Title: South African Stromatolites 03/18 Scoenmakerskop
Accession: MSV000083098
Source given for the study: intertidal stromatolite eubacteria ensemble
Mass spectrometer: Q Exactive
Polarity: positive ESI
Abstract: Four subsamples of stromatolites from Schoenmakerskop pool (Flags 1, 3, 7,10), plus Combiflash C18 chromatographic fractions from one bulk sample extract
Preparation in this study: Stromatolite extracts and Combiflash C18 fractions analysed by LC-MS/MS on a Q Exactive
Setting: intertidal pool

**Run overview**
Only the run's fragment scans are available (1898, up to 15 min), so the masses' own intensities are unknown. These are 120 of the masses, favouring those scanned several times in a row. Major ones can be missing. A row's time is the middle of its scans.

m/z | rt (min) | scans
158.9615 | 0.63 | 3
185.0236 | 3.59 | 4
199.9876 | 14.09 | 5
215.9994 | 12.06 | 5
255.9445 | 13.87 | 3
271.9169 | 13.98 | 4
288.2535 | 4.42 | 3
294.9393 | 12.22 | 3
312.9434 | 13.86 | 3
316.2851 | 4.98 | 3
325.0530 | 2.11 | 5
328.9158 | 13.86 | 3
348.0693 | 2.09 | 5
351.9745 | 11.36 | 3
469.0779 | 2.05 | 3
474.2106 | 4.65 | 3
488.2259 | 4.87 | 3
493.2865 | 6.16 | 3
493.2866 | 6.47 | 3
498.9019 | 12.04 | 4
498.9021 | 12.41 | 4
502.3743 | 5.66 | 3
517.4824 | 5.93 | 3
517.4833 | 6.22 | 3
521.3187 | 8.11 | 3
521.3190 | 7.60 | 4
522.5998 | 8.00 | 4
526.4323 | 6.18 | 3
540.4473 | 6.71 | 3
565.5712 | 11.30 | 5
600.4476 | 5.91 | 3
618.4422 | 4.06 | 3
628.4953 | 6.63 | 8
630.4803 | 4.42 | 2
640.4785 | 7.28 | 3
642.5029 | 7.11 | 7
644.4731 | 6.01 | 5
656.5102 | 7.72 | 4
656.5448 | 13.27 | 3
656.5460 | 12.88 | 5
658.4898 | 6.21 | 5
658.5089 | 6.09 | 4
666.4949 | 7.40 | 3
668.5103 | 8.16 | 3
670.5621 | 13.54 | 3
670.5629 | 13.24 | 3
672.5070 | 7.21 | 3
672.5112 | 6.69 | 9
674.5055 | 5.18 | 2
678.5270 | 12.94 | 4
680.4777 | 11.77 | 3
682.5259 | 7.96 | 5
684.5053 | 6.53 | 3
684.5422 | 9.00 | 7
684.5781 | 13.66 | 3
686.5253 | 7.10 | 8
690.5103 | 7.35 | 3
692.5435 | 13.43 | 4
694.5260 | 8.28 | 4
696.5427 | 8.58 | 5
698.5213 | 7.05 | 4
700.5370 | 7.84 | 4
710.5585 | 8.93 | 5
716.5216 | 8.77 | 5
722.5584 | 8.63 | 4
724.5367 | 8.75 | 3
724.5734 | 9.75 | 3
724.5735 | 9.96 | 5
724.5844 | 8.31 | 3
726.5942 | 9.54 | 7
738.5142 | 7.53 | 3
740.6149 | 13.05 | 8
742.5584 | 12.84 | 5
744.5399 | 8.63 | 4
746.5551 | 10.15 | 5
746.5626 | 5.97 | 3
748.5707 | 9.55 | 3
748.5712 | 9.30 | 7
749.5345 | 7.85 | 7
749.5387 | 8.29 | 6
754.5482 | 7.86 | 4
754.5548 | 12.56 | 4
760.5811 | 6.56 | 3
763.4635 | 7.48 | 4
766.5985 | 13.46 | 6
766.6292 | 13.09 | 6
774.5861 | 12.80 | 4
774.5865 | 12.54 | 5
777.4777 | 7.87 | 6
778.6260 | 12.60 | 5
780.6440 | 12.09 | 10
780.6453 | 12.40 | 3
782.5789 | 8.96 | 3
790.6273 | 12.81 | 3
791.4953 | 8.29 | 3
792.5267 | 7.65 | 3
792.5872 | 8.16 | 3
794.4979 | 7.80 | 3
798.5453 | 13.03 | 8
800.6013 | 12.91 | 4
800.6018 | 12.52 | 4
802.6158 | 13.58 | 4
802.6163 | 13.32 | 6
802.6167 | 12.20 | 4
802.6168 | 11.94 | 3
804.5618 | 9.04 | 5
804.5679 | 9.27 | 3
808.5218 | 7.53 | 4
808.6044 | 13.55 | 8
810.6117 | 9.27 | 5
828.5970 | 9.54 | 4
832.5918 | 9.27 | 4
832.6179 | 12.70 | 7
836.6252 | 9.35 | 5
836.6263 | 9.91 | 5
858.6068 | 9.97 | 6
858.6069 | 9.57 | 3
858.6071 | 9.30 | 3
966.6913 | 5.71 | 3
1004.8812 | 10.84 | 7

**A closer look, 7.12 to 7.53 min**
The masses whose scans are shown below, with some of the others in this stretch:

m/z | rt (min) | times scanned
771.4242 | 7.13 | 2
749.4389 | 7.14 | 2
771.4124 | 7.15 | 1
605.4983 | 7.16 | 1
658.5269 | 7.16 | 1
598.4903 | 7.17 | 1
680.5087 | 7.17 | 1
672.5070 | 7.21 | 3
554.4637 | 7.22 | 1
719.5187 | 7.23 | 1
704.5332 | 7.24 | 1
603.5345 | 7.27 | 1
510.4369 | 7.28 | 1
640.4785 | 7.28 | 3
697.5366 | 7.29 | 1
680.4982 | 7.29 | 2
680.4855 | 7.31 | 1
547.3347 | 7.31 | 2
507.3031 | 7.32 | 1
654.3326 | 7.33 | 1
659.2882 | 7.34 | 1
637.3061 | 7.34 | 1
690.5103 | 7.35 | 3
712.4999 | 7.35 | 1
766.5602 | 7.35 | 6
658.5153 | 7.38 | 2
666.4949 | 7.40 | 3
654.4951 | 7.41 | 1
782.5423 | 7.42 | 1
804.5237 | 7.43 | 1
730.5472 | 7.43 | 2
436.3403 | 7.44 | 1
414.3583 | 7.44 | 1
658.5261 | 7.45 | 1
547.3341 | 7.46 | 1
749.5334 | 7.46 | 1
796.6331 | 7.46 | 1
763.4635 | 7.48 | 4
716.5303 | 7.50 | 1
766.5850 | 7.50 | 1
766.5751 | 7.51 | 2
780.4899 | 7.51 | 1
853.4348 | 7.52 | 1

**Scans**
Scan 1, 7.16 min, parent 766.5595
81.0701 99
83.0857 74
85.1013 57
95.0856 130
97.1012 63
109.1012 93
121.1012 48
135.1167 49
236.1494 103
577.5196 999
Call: Likely formula C40H77O10P ([M+NH4]+, ion C40H81NO10P+). Likely class: Glycerophospholipids.
Peak assignments: 81.0701 = C6H9+ | 83.0857 = C6H11+ | 85.1013 = C6H13+ | 95.0856 = C7H11+ | 97.1012 = C7H13+ | 109.1012 = C8H13+ | 121.1012 = C9H13+ | 135.1167 = C10H15+ | 236.1494 = C10H22NO5+ | 577.5196 = C37H69O4+

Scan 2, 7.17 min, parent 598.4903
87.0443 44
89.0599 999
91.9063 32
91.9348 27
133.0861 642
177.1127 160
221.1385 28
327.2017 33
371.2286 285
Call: Likely formula C31H64O9 ([M+NH4]+, ion C31H68NO9+).
Peak assignments: 87.0443 = C4H7O2+ | 371.2286 = C16H35O9+
Structure candidates for C31H64O9 [M+NH4]+, most likely first: CCCCCCCCCCCCCCCOCCOCCOCCOCCOCCOCCOCCOCCO: 0.26 | CCCCCCCCCCCCCC(C)OCCOCCOCCOCCOCCOCCOCCOCCO (in silico): 0.05 | CC(C)CCCC(C)CCCC(C)CCOCCOCCOCCOCCOCCOCCOCCOCCO: 0.04 | other: 0.65

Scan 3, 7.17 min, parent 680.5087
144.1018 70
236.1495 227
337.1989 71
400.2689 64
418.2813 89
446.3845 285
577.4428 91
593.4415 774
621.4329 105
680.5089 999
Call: Ion formula probably C37H71NNaO8+.
Peak assignments: 144.1018 = C7H14NO2+ | 236.1495 = C10H22NO5+ | 337.1989 = C17H30NaO5+ | 418.2813 = C21H40NO7+ | 446.3845 = C25H52NO5+ | 577.4428 = C33H62NaO6+ | 621.4329 = C34H62NaO8+ | 680.5089 = C37H71NNaO8+ precursor

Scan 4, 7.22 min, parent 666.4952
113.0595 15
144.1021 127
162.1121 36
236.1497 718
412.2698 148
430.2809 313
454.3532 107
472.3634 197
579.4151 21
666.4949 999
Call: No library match. Ranked ion formulas (unconfirmed): C38H68NO8+ 0.82. Top candidate: [M+H]+ of C38H67NO8. If C38H68NO8+: fragment formulas: 472.3634 C26H50NO6+, 454.3532 C26H48NO5+, 430.2809 C22H40NO7+, 412.2698 C22H38NO6+, 236.1497 C10H22NO5+, 162.1121 C7H16NO3+, 144.1021 C7H14NO2+.

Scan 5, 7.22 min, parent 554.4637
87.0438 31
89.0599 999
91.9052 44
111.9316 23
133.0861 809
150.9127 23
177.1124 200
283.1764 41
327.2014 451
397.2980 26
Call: Likely formula C29H60O8 ([M+NH4]+, ion C29H64NO8+).
Peak assignments: 283.1764 = C12H27O7+ | 327.2014 = C14H31O8+
Structure candidates for C29H60O8 [M+NH4]+, most likely first: CCCCCCCCCCCCCCCOCCOCCOCCOCCOCCOCCOCCO: 0.24 | CCCCCCCCCCCCCC(C)OCCOCCOCCOCCOCCOCCOCCO (in silico): 0.06 | other: 0.70

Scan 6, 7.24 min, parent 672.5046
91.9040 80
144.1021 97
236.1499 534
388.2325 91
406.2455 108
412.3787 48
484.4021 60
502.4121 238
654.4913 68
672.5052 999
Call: C37H70NO9+ fits the precursor's mass; [M+H]+ of C37H69NO9. Structure not assigned.
Peak assignments: 144.1021 = C7H14NO2+ | 236.1499 = C10H22NO5+ | 388.2325 = C19H34NO7+ | 406.2455 = C19H36NO8+ | 412.3787 = C25H50NO3+ | 484.4021 = C28H54NO5+ | 502.4121 = C28H56NO6+ | 672.5052 = C37H70NO9+ precursor

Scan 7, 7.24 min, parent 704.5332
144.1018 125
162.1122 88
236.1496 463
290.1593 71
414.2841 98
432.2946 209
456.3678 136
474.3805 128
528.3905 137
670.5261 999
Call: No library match. Ranked ion formulas (unconfirmed): C38H74NO10+ 0.37.

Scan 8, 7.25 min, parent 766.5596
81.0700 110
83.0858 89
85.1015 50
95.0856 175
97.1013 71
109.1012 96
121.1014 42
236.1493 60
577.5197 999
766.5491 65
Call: Level 3: PG 34:1 | C40H77O10P | [M+NH4]+.
Peak assignments: 81.0700 = C6H9+ | 83.0858 = C6H11+ | 85.1015 = C6H13+ | 95.0856 = C7H11+ | 97.1013 = C7H13+ | 109.1012 = C8H13+ | 121.1014 = C9H13+ | 236.1493 = C10H22NO5+ | 577.5197 = C37H69O4+

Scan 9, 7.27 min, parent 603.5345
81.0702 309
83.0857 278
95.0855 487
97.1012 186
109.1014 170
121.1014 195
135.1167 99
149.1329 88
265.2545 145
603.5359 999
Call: The ion is C39H71O4+.
Peak assignments: 81.0702 = C6H9+ | 83.0857 = C6H11+ | 95.0855 = C7H11+ | 97.1012 = C7H13+ | 109.1014 = C8H13+ | 121.1014 = C9H13+ | 135.1167 = C10H15+ | 149.1329 = C11H17+ | 603.5359 = C39H71O4+ precursor

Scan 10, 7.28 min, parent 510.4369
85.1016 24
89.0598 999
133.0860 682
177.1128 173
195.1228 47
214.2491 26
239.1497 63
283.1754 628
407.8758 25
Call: Likely formula C27H56O7 ([M+NH4]+, ion C27H60NO7+).
Peak assignments: 195.1228 = C8H19O5+ | 239.1497 = C10H23O6+ | 283.1754 = C12H27O7+
Structure candidates for C27H56O7 [M+NH4]+, most likely first: CCCCCCCCCCCCCCCOCCOCCOCCOCCOCCOCCO: 0.36 | CCCCCCCCCCCCCC(C)OCCOCCOCCOCCOCCOCCO (in silico): 0.07 | other: 0.57

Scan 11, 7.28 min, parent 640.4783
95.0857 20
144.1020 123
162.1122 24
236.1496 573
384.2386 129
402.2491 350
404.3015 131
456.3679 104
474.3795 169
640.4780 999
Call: Ion formula probably C36H66NO8+.
Peak assignments: 144.1020 = C7H14NO2+ | 162.1122 = C7H16NO3+ | 236.1496 = C10H22NO5+ | 384.2386 = C20H34NO6+ | 402.2491 = C20H36NO7+ | 404.3015 = C21H42NO6+ | 456.3679 = C26H50NO5+ | 474.3795 = C26H52NO6+ | 640.4780 = C36H66NO8+ precursor

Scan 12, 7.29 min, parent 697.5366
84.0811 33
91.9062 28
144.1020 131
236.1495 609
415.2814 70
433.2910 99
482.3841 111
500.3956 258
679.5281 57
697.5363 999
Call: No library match. Ranked ion formulas (unconfirmed): C39H73N2O8+ 0.88. Top candidate: [M+H]+ of C39H72N2O8. If C39H73N2O8+: assigned product ions: 679.5281 C39H71N2O7+, 500.3956 C28H54NO6+, 482.3841 C28H52NO5+, 433.2910 C21H41N2O7+, 415.2814 C21H39N2O6+, 236.1495 C10H22NO5+, 144.1020 C7H14NO2+, 84.0811 C5H10N+.

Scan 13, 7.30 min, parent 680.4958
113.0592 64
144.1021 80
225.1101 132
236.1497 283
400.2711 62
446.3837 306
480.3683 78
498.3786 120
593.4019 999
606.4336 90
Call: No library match. No confident formula. Small ions: 144.1021 C7H14NO2+.

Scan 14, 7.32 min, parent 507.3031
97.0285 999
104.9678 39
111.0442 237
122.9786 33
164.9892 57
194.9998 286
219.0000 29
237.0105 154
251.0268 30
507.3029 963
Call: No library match. No confident formula. Small ions: 111.0442 C6H7O2+, 97.0285 C5H5O2+.

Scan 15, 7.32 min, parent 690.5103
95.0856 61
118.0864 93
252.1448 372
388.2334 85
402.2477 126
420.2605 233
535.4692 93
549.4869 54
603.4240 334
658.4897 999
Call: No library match. No confident formula. Small ions: 118.0864 C5H12NO2+, 95.0856 C7H11+.

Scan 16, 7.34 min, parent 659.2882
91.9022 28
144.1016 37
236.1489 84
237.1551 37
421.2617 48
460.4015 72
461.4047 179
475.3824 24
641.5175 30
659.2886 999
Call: Ion formula probably C33H50NaO8P2+. Another ion of the same compound would help confirm this.

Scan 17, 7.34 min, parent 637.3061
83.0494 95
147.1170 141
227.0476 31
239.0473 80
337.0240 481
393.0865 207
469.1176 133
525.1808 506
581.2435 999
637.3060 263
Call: [M+H]+ of C33H50O8P2; best candidate, uncertain: CC(C)(C)c1ccc(OP2(=O)OCC3(CO2)COP(=O)(Oc2ccc(C(C)(C)C)cc2C(C)(C)C)OC3)c(C(C)(C)C)c1. Likely class: Organic phosphoric acids and derivatives.
Peak assignments: 83.0494 = C5H7O+ | 147.1170 = C11H15+ | 239.0473 = C11H12O4P+ | 337.0240 = C11H15O8P2+ | 393.0865 = C15H23O8P2+ | 469.1176 = C21H27O8P2+ | 525.1808 = C25H35O8P2+ | 581.2435 = C29H43O8P2+ | 637.3060 = C33H51O8P2+ precursor
Structure candidates for C33H50O8P2 [M+H]+, most likely first: CC(C)(C)c1ccc(OP2(=O)OCC3(CO2)COP(=O)(Oc2ccc(C(C)(C)C)cc2C(C)(C)C)OC3)c(C(C)(C)C)c1: 0.65 | other: 0.35

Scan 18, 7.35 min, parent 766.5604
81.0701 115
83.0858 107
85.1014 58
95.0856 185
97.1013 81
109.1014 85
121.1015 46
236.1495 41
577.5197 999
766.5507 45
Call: Lipid: PG 34:1 (C40H77O10P, [M+NH4]+). Only the total of carbons and double bonds is known.
Peak assignments: 81.0701 = C6H9+ | 83.0858 = C6H11+ | 85.1014 = C6H13+ | 95.0856 = C7H11+ | 97.1013 = C7H13+ | 109.1014 = C8H13+ | 121.1015 = C9H13+ | 236.1495 = C10H22NO5+ | 577.5197 = C37H69O4+

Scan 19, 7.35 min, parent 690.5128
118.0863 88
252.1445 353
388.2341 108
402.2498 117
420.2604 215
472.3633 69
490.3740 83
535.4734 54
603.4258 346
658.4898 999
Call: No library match. Ranked ion formulas (unconfirmed): C37H72NO10+ 0.13. Small ions: 118.0863 C5H12NO2+.

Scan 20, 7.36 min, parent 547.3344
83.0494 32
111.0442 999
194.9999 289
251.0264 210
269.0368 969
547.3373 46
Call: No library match. Ranked ion formulas (unconfirmed): C35H48O3P+ 0.85. Top candidate: [M+H]+ of C35H47O3P. Small ions: 111.0442 C6H7O2+.

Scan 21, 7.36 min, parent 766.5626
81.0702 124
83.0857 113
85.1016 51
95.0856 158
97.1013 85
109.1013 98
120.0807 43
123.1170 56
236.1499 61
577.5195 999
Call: Level 3: PG 34:1 | C40H77O10P | [M+NH4]+.
Peak assignments: 81.0702 = C6H9+ | 83.0857 = C6H11+ | 85.1016 = C6H13+ | 95.0856 = C7H11+ | 97.1013 = C7H13+ | 109.1013 = C8H13+ | 120.0807 = C8H10N+ | 123.1170 = C9H15+ | 236.1499 = C10H22NO5+ | 577.5195 = C37H69O4+

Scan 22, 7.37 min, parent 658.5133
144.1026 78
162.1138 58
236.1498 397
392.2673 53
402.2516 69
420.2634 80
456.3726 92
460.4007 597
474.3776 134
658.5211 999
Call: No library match. No confident formula. Small ions: 144.1026 C7H14NO2+.

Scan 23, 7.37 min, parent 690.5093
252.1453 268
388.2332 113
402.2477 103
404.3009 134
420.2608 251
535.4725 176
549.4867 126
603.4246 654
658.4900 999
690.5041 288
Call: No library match. No confident formula.

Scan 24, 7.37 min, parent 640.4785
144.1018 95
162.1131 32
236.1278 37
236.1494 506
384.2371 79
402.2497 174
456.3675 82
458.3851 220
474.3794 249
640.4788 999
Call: Ion formula probably C36H66NO8+.
Peak assignments: 144.1018 = C7H14NO2+ | 162.1131 = C7H16NO3+ | 236.1278 = C13H18NO3+ | 236.1494 = C10H22NO5+ | 384.2371 = C20H34NO6+ | 402.2497 = C20H36NO7+ | 456.3675 = C26H50NO5+ | 458.3851 = C26H52NO5+ | 474.3794 = C26H52NO6+ | 640.4788 = C36H66NO8+ precursor

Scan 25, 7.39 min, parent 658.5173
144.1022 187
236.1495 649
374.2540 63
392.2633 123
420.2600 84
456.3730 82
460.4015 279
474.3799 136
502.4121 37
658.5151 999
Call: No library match. Ranked ion formulas (unconfirmed): C37H73NO6P+ 0.65. Small ions: 144.1022 C7H14NO2+.

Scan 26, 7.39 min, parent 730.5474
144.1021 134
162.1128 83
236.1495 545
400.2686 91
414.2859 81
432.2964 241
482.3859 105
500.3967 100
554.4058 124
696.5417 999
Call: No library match. Ranked ion formulas (unconfirmed): C40H76NO10+ 0.83. If C40H76NO10+: assigned product ions: 554.4058 C31H56NO7+, 500.3967 C28H54NO6+, 482.3859 C28H52NO5+, 432.2964 C22H42NO7+, 414.2859 C22H40NO6+, 400.2686 C21H38NO6+, 236.1495 C10H22NO5+, 162.1128 C7H16NO3+, 144.1021 C7H14NO2+.

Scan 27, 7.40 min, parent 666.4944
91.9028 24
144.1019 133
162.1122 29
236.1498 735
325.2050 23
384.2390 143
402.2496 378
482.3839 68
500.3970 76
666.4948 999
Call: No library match. Ranked ion formulas (unconfirmed): C38H68NO8+ 0.83. Top candidate: [M+H]+ of C38H67NO8. If C38H68NO8+: fragment formulas: 500.3970 C28H54NO6+, 482.3839 C28H52NO5+, 402.2496 C20H36NO7+, 384.2390 C20H34NO6+, 236.1498 C10H22NO5+, 144.1019 C7H14NO2+.

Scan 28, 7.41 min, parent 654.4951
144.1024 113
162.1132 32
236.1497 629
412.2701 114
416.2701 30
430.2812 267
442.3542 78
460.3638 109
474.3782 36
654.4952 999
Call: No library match. Ranked ion formulas (unconfirmed): C37H68NO8+ 0.86. If C37H68NO8+: fragment formulas: 474.3782 C26H52NO6+, 460.3638 C25H50NO6+, 442.3542 C25H48NO5+, 430.2812 C22H40NO7+, 412.2701 C22H38NO6+, 236.1497 C10H22NO5+, 162.1132 C7H16NO3+, 144.1024 C7H14NO2+.

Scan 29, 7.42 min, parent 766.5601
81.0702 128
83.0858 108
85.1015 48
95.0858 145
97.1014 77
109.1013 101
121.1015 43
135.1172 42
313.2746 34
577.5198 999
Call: Level 3: PG 34:1 | C40H77O10P | [M+NH4]+.
Peak assignments: 81.0702 = C6H9+ | 83.0858 = C6H11+ | 85.1015 = C6H13+ | 95.0858 = C7H11+ | 97.1014 = C7H13+ | 109.1013 = C8H13+ | 121.1015 = C9H13+ | 135.1172 = C10H15+ | 577.5198 = C37H69O4+

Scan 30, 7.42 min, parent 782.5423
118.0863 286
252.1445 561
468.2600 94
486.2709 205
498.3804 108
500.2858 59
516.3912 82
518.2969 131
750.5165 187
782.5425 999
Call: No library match. No confident formula. Precursor loses CH4O to 750.5165. Small ions: 118.0863 C5H12NO2+.

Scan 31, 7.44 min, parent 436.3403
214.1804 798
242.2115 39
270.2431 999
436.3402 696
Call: Likely formula C24H47NO4 ([M+Na]+, ion C24H47NNaO4+). Likely class: Fatty Acyls. Another ion of the same compound would help confirm this.
Peak assignments: 214.1804 = C12H24NO2+ | 270.2431 = C16H32NO2+ | 436.3402 = C24H47NNaO4+ precursor

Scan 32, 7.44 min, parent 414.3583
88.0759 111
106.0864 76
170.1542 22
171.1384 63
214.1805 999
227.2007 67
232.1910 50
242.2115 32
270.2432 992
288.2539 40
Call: Appears at about the same time as scan 31, and together they fit one molecule, C24H47NO4, as [M+Na]+ there and [M+H]+ here. The ion is then C24H48NO4+.
Peak assignments: 88.0759 = C4H10NO+ | 106.0864 = C4H12NO2+ | 171.1384 = C10H19O2+ | 214.1805 = C12H24NO2+ | 227.2007 = C14H27O2+ | 232.1910 = C12H26NO3+ | 270.2432 = C16H32NO2+

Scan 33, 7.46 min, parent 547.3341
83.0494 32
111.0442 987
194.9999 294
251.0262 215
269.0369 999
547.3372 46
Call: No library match. Ranked ion formulas (unconfirmed): C35H48O3P+ 0.83. Top candidate: [M+H]+ of C35H47O3P. Small ions: 111.0442 C6H7O2+.

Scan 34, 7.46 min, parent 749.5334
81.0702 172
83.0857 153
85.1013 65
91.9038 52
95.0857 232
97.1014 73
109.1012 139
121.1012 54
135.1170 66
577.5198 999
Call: Likely formula C40H77O10P ([M+H]+, ion C40H78O10P+).
Peak assignments: 81.0702 = C6H9+ | 83.0857 = C6H11+ | 85.1013 = C6H13+ | 95.0857 = C7H11+ | 97.1014 = C7H13+ | 109.1012 = C8H13+ | 121.1012 = C9H13+ | 135.1170 = C10H15+ | 577.5198 = C37H69O4+

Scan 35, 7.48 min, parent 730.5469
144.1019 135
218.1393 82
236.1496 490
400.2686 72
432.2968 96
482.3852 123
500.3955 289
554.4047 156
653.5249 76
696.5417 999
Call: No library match. Ranked ion formulas (unconfirmed): C40H76NO10+ 0.84. Top candidate: [M+H]+ of C40H75NO10. If C40H76NO10+: fragment formulas: 554.4047 C31H56NO7+, 500.3955 C28H54NO6+, 482.3852 C28H52NO5+, 432.2968 C22H42NO7+, 400.2686 C21H38NO6+, 236.1496 C10H22NO5+, 218.1393 C10H20NO4+, 144.1019 C7H14NO2+.

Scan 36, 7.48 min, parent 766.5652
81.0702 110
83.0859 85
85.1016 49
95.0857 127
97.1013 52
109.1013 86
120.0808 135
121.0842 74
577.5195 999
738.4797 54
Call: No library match. No confident formula. Small ions: 120.0808 C8H10N+, 109.1013 C8H13+, 97.1013 C7H13+, 95.0857 C7H11+, 83.0859 C6H11+, 81.0702 C6H9+.

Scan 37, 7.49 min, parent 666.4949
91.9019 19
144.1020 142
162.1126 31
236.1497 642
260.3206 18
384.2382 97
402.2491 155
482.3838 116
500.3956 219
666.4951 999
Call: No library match. Ranked ion formulas (unconfirmed): C38H68NO8+ 0.84. Top candidate: [M+H]+ of C38H67NO8. If C38H68NO8+: assigned product ions: 500.3956 C28H54NO6+, 482.3838 C28H52NO5+, 402.2491 C20H36NO7+, 384.2382 C20H34NO6+, 236.1497 C10H22NO5+, 162.1126 C7H16NO3+, 144.1020 C7H14NO2+.

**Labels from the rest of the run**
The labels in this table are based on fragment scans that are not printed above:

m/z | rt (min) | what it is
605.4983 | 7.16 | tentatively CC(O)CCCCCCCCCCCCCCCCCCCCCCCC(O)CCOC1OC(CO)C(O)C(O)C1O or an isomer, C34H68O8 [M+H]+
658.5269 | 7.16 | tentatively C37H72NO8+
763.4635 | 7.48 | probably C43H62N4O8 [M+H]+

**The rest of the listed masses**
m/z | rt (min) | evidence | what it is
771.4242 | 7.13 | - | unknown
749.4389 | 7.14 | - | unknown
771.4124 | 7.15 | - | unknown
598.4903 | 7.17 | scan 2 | probably C31H64O9 [M+NH4]+
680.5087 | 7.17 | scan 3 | tentatively C37H71NNaO8+
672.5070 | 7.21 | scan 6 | probably C37H69NO9 [M+H]+
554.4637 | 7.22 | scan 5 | probably C29H60O8 [M+NH4]+
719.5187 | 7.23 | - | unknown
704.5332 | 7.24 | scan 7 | unknown
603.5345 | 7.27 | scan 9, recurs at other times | C39H71O4+ (perhaps background, or a peak's tail)
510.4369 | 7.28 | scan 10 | probably C27H56O7 [M+NH4]+
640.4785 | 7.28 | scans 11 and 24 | tentatively C36H66NO8+
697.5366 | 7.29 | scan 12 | unknown
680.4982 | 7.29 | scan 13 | unknown
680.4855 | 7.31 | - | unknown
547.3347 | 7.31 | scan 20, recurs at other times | unknown (perhaps background, or a peak's tail)
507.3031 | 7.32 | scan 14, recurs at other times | unknown (perhaps background, or a peak's tail)
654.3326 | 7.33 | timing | probably [M+NH4]+ of the molecule that gives 637.3061 (C33H50O8P2), usually a lab contaminant
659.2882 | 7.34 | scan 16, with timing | probably [M+Na]+ of the molecule that gives 637.3061 (C33H50O8P2), usually a lab contaminant
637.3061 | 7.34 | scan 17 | tentatively CC(C)(C)c1ccc(OP2(=O)OCC3(CO2)COP(=O)(Oc2ccc(C(C)(C)C)cc2C(C)(C)C)OC3)c(C(C)(C)C)c1, C33H50O8P2 [M+H]+, usually a lab contaminant
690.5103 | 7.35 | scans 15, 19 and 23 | unknown
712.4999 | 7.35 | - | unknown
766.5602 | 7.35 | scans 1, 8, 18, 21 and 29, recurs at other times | PG 34:1 or its isomer BMP, C40H77O10P [M+NH4]+ (perhaps background, or a peak's tail)
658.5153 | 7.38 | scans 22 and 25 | unknown
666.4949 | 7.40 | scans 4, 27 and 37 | unknown
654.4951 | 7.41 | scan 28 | unknown
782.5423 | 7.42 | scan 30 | unknown
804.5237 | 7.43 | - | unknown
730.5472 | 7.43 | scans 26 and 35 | unknown
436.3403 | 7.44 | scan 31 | probably C24H47NO4 [M+Na]+
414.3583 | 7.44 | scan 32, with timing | probably [M+H]+ of the molecule that gives 436.3403 (C24H47NO4)
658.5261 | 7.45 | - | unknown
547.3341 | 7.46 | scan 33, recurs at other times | unknown (perhaps background, or a peak's tail)
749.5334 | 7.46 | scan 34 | probably C40H77O10P [M+H]+
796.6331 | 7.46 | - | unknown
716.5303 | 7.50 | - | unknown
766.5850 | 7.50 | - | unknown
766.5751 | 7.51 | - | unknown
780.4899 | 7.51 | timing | probably [M+NH4]+ of the molecule that gives 763.4635 (C43H62N4O8)
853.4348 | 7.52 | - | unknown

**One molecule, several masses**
- At 7.34 min, 3 masses probably come from one molecule, tentatively CC(C)(C)c1ccc(OP2(=O)OCC3(CO2)COP(=O)(Oc2ccc(C(C)(C)C)cc2C(C)(C)C)OC3)c(C(C)(C)C)c1 (C33H50O8P2), usually a lab contaminant: 637.3061 [M+H]+, 659.2882 [M+Na]+ and 654.3326 [M+NH4]+.
- At 7.44 min, 2 masses probably come from one molecule, C24H47NO4: 436.3403 [M+Na]+ and 414.3583 [M+H]+.
- At 7.48 min, 2 masses probably come from one molecule, C43H62N4O8: 763.4635 [M+H]+ and 780.4899 [M+NH4]+.